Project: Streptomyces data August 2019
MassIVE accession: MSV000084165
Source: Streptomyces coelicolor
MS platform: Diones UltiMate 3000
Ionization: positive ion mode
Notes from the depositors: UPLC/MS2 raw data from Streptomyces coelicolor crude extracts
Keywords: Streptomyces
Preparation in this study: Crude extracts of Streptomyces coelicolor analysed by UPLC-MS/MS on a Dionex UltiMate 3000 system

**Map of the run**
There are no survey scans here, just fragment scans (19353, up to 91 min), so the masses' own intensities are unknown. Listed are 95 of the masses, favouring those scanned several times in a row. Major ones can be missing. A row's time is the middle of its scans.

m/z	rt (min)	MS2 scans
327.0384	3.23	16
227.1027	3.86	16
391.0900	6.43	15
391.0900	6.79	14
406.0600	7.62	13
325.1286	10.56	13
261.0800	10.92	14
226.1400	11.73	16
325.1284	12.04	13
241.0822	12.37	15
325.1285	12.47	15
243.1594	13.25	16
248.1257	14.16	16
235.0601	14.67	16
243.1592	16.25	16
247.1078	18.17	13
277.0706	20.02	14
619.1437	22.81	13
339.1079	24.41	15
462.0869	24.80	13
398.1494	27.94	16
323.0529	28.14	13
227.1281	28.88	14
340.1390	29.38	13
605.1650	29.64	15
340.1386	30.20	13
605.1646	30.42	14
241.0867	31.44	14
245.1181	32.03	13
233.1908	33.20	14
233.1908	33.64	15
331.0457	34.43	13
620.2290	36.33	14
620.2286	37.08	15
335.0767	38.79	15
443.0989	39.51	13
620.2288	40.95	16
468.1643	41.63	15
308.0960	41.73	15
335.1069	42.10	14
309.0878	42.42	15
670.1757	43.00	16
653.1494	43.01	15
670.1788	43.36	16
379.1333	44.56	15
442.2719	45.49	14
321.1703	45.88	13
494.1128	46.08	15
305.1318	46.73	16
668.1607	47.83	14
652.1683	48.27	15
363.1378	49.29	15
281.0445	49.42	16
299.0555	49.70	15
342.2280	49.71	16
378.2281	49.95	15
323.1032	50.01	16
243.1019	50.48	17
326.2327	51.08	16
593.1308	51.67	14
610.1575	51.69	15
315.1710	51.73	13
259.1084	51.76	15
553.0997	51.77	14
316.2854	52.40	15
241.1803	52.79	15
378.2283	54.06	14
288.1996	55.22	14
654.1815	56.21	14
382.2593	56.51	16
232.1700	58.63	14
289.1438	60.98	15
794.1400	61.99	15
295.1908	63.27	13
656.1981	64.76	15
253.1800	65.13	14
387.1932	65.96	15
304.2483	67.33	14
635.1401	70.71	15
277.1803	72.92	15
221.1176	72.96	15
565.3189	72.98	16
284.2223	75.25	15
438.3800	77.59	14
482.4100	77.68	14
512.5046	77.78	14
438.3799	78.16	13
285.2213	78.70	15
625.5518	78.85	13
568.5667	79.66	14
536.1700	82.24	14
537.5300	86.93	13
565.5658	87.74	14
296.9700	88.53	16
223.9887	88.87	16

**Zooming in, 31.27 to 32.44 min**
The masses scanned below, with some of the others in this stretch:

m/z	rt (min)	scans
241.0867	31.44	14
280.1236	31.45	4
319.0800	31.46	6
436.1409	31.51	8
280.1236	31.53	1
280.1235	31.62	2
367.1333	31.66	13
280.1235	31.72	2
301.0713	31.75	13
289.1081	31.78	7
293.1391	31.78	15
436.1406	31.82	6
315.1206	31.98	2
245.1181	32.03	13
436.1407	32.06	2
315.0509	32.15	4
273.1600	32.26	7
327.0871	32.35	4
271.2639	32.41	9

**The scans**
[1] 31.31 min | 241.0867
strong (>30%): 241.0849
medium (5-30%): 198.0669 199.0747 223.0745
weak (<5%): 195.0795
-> Ion C15H13O3+, likely [M+H]+ of C15H12O3; structure open. (p = 0.88).
Assigned peaks: 195.0795: C14H11O+ (loss of CH2O2) | 198.0669: C13H10O2+• | 199.0747: C13H11O2+ (loss of C2H2O) | 223.0745: C15H11O2+ (loss of H2O) | 241.0849: C15H13O3+ precursor

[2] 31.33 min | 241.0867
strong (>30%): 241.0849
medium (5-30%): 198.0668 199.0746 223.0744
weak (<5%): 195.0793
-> Ion C15H13O3+, likely [M+H]+ of C15H12O3; structure open. (p = 0.88).
Assigned peaks: 195.0793: C14H11O+ (loss of CH2O2) | 198.0668: C13H10O2+• | 199.0746: C13H11O2+ (loss of C2H2O) | 223.0744: C15H11O2+ (loss of H2O) | 241.0849: C15H13O3+ precursor

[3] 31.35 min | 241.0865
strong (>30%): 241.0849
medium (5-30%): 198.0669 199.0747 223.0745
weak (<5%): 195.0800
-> Ion C15H13O3+, likely [M+H]+ of C15H12O3; structure open. (p = 0.88).
Assigned peaks: 195.0800: C14H11O+ (loss of CH2O2) | 198.0669: C13H10O2+• | 199.0747: C13H11O2+ (loss of C2H2O) | 223.0745: C15H11O2+ (loss of H2O) | 241.0849: C15H13O3+ precursor

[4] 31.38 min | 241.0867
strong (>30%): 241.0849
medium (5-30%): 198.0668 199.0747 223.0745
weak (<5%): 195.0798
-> Ion C15H13O3+, likely [M+H]+ of C15H12O3; structure open. (p = 0.88).
Assigned peaks: 195.0798: C14H11O+ (loss of CH2O2) | 198.0668: C13H10O2+• | 199.0747: C13H11O2+ (loss of C2H2O) | 223.0745: C15H11O2+ (loss of H2O) | 241.0849: C15H13O3+ precursor

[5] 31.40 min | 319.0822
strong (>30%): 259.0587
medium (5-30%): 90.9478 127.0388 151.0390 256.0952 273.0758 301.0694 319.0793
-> [M+H]+ of C16H14O7; probably Octoketide 4b, Cc1cc(O)cc2c1C(=O)CC(O)(Cc1cc(=O)cc(O)o1)O2 or a near isomer. (p = 0.86).
Assigned peaks: 127.0388: C6H7O3+ | 151.0390: C8H7O3+ | 259.0587: C14H11O5+ (loss of C2H4O2) | 273.0758: C15H13O5+ (loss of CH2O2) | 301.0694: C16H13O6+ (loss of H2O) | 319.0793: C16H15O7+ precursor
Chance of each structure for C16H14O7 [M+H]+: 0.45 Octoketide 4b, Cc1cc(O)cc2c1C(=O)CC(O)(Cc1cc(=O)cc(O)o1)O2 | 0.55 other

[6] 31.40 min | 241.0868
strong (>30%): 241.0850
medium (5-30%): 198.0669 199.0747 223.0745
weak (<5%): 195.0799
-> Ion C15H13O3+, likely [M+H]+ of C15H12O3; structure open. (p = 0.88).
Assigned peaks: 195.0799: C14H11O+ (loss of CH2O2) | 198.0669: C13H10O2+• | 199.0747: C13H11O2+ (loss of C2H2O) | 223.0745: C15H11O2+ (loss of H2O) | 241.0850: C15H13O3+ precursor

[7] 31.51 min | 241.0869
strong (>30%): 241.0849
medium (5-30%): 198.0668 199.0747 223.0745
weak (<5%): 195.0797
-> Ion C15H13O3+, likely [M+H]+ of C15H12O3; structure open. (p = 0.88).
Assigned peaks: 195.0797: C14H11O+ (loss of CH2O2) | 198.0668: C13H10O2+• | 199.0747: C13H11O2+ (loss of C2H2O) | 223.0745: C15H11O2+ (loss of H2O) | 241.0849: C15H13O3+ precursor

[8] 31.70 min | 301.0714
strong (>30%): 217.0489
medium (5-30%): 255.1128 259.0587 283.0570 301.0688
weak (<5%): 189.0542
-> Ion formula C16H13O6+; adduct and structure open. (p = 1.00).
Assigned peaks: 189.0542: C11H9O3+ | 217.0489: C12H9O4+ (loss of C4H4O2) | 259.0587: C14H11O5+ (loss of C2H2O) | 301.0688: C16H13O6+ precursor

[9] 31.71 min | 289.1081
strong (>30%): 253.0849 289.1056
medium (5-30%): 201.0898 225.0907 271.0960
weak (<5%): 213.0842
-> Ion C16H17O5+, likely [M+H]+ of C16H16O5; structure open. (p = 0.83).
Assigned peaks: 201.0898: C13H13O2+ (loss of C3H4O3) | 225.0907: C15H13O2+ (loss of CH2O2 + H2O) | 253.0849: C16H13O3+ (loss of 2 H2O) | 271.0960: C16H15O4+ (loss of H2O) | 289.1056: C16H17O5+ precursor

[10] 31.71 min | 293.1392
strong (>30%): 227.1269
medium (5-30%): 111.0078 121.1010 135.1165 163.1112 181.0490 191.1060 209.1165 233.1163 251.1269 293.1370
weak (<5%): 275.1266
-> Ion C16H21O5+, likely [M+H]+ of C16H20O5; structure open. (p = 0.88).
Assigned peaks: 111.0078: C5H3O3+ | 121.1010: C9H13+ | 135.1165: C10H15+ | 163.1112: C11H15O+ | 181.0490: C9H9O4+ | 191.1060: C12H15O2+ | 209.1165: C12H17O3+ (loss of C4H4O2) | 227.1269: C12H19O4+ (loss of C4H2O) | 233.1163: C14H17O3+ (loss of C2H4O2) | 251.1269: C14H19O4+ (loss of C2H2O) | 275.1266: C16H19O4+ (loss of H2O) | 293.1370: C16H21O5+ precursor

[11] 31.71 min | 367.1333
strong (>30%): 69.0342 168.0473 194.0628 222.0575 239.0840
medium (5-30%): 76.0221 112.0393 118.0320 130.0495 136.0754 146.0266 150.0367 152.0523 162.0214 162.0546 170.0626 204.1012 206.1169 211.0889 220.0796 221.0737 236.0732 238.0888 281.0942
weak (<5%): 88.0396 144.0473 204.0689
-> Ion C17H23N2O5S+, likely [M+H]+ of C17H22N2O5S; structure open. (p = 0.90). Class: Carboxylic acids and derivatives.
Assigned peaks: 69.0342: C4H5O+ | 76.0221: C2H6NS+ | 88.0396: C3H6NO2+ | 112.0393: C5H6NO2+ | 118.0320: C4H8NOS+ | 130.0495: C5H8NO3+ | 136.0754: C8H10NO+ | 144.0473: C6H10NOS+ | 146.0266: C5H8NO2S+ | 150.0367: C8H8NS+ | 152.0523: C8H10NS+ | 162.0214: C5H8NO3S+ | 162.0546: C9H8NO2+ | 168.0473: C8H10NOS+ | 170.0626: C8H12NOS+ | 194.0628: C10H12NOS+ | 204.0689: C8H14NO3S+ | 204.1012: C12H14NO2+ | 206.1169: C12H16NO2+ | 211.0889: C10H15N2OS+ | 220.0796: C12H14NOS+ | 221.0737: C11H13N2OS+ | 222.0575: C11H12NO2S+ | 236.0732: C12H14NO2S+ | 238.0888: C12H16NO2S+ | 239.0840: C11H15N2O2S+ | 281.0942: C13H17N2O3S+ (loss of C4H6O2)

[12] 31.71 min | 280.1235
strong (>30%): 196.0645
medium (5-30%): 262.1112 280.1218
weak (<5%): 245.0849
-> Ion C12H18N5OS+, likely [M+H]+ of C12H17N5OS; structure open. (p = 0.97).
Assigned peaks: 196.0645: C7H10N5S+ (loss of C5H8O) | 245.0849: C12H13N4S+ (loss of H2O + NH3) | 262.1112: C12H16N5S+ (loss of H2O) | 280.1218: C12H18N5OS+ precursor
Chance of each structure for C12H17N5OS [M+H]+: 0.19 CSc1nc(NCC=C(C)CO)c2c(ncn2C)n1 | 0.06 CSc1nc(NCC=C(C)CO)c2ncn(C)c2n1 (in silico) | 0.04 CSc1nc(N(C)CC=C(C)CO)c2[nH]cnc2n1 (in silico) | 0.71 other

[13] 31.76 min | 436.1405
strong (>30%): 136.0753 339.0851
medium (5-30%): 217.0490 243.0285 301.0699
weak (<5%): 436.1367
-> Formula candidates: C24H22NO7+, score 0.82. Assuming C24H22NO7+: assigned ions: 339.0851 C19H15O6+, 301.0699 C16H13O6+, 243.0285 C13H7O5+, 217.0490 C12H9O4+, 136.0753 C8H10NO+.

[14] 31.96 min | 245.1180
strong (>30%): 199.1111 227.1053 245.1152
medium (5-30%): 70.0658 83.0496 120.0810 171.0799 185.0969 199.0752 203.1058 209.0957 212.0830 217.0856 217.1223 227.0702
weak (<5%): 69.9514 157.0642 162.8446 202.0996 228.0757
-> Losses from the precursor: CO to 217.1223, C2H4 to 217.0856, 2 H2O to 209.0957, CH2O2 to 199.1111. Fragments with one fitting formula: 120.0810 C8H10N+, 83.0496 C5H7O+, 70.0658 C4H8N+.

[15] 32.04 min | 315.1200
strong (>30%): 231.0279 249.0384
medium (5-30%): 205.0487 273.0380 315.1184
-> Ion formula C16H20NaO5+; adduct and structure open. Another ion of the same compound would help confirm this.

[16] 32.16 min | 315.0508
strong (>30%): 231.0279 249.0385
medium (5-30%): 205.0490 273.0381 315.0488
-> Best ion formula, uncertain: C16H11O7+. (p = 0.87).
Assigned peaks: 231.0279: C12H7O5+ (loss of C4H4O2) | 249.0385: C12H9O6+ (loss of C4H2O) | 273.0381: C14H9O6+ (loss of C2H2O) | 315.0488: C16H11O7+ precursor
Chance of each structure: 0.14 Cc1c2c(cc(O)c1-c1cc(O)cc(=O)o1)C(=O)C(=O)C=C2O as [M+H]+ | 0.09 (4,6-diacetyloxy-5,8-dioxonaphthalen-1-yl) acetate, CC(=O)OC1=CC(=O)c2c(OC(C)=O)ccc(OC(C)=O)c2C1=O as [M+H-H2O]+ | 0.77 other

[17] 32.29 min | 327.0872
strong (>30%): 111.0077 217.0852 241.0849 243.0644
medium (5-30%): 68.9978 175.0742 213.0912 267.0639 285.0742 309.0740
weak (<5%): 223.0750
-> Ion C18H15O6+, likely [M+H]+ of C18H14O6; structure open. (p = 0.96).
Assigned peaks: 68.9978: C3HO2+ | 111.0077: C5H3O3+ | 175.0742: C11H11O2+ | 213.0912: C14H13O2+ | 223.0750: C15H11O2+ | 241.0849: C15H13O3+ (loss of C3H2O3) | 243.0644: C14H11O4+ (loss of C4H4O2) | 267.0639: C16H11O4+ (loss of C2H4O2) | 285.0742: C16H13O5+ (loss of C2H2O) | 309.0740: C18H13O5+ (loss of H2O)
Chance of each structure for C18H14O6 [M+H]+: 0.21 Huanglongmycin B, CC(=O)Cc1cc(=O)c2c(Cc3cc(O)cc(=O)o3)cccc2o1 | 0.79 other

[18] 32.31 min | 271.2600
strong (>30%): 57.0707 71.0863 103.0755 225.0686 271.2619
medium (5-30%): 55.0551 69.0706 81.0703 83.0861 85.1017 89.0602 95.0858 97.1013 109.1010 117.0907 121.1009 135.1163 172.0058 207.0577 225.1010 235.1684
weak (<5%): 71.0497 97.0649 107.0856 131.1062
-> Fragments with one fitting formula: 71.0863 C5H11+, 69.0706 C5H9+.

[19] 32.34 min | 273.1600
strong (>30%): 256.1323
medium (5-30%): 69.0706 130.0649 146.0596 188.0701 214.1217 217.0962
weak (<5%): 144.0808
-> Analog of Tryptophan butyl ester (CCCCOC(=O)C(N)Cc1c[nH]c2ccccc12); mass difference +12.0000, +C. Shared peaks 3, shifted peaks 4. Likely C16H20N2O2, observed as [M+H]+. Treat the relationship as a lead only.
Assigned peaks: 69.0706: C5H9+ | 130.0649: C9H8N+ | 144.0808: C10H10N+ | 146.0596: C9H8NO+ | 188.0701: C11H10NO2+ (loss of C5H11N) | 214.1217: C14H16NO+ (loss of C2H5NO) | 256.1323: C16H18NO2+ (loss of NH3)

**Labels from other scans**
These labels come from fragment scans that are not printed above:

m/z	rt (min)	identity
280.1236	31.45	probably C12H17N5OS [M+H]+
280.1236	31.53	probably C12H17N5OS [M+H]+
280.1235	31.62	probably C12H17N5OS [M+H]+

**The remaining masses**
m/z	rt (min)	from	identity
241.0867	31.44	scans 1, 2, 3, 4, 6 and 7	probably C15H12O3 [M+H]+
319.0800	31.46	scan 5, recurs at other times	likely Octoketide 4b or an isomer, C16H14O7 [M+H]+ (perhaps background, or a peak's tail)
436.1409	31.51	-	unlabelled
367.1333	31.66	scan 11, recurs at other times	probably C17H22N2O5S [M+H]+ (perhaps background, or a peak's tail)
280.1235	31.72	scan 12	probably C12H17N5OS [M+H]+
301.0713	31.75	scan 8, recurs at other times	C16H13O6+ (perhaps background, or a peak's tail)
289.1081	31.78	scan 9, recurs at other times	probably C16H16O5 [M+H]+ (perhaps background, or a peak's tail)
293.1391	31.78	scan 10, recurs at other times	probably C16H20O5 [M+H]+ (perhaps background, or a peak's tail)
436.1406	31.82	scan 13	unlabelled
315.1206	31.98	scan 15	probably C16H20NaO5+
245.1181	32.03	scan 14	unlabelled
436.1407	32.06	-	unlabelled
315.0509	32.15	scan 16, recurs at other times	tentatively C16H11O7+ (perhaps background, or a peak's tail)
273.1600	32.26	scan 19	probably C16H20N2O2 [M+H]+
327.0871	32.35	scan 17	probably C18H14O6 [M+H]+
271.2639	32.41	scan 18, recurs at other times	unlabelled (perhaps background, or a peak's tail)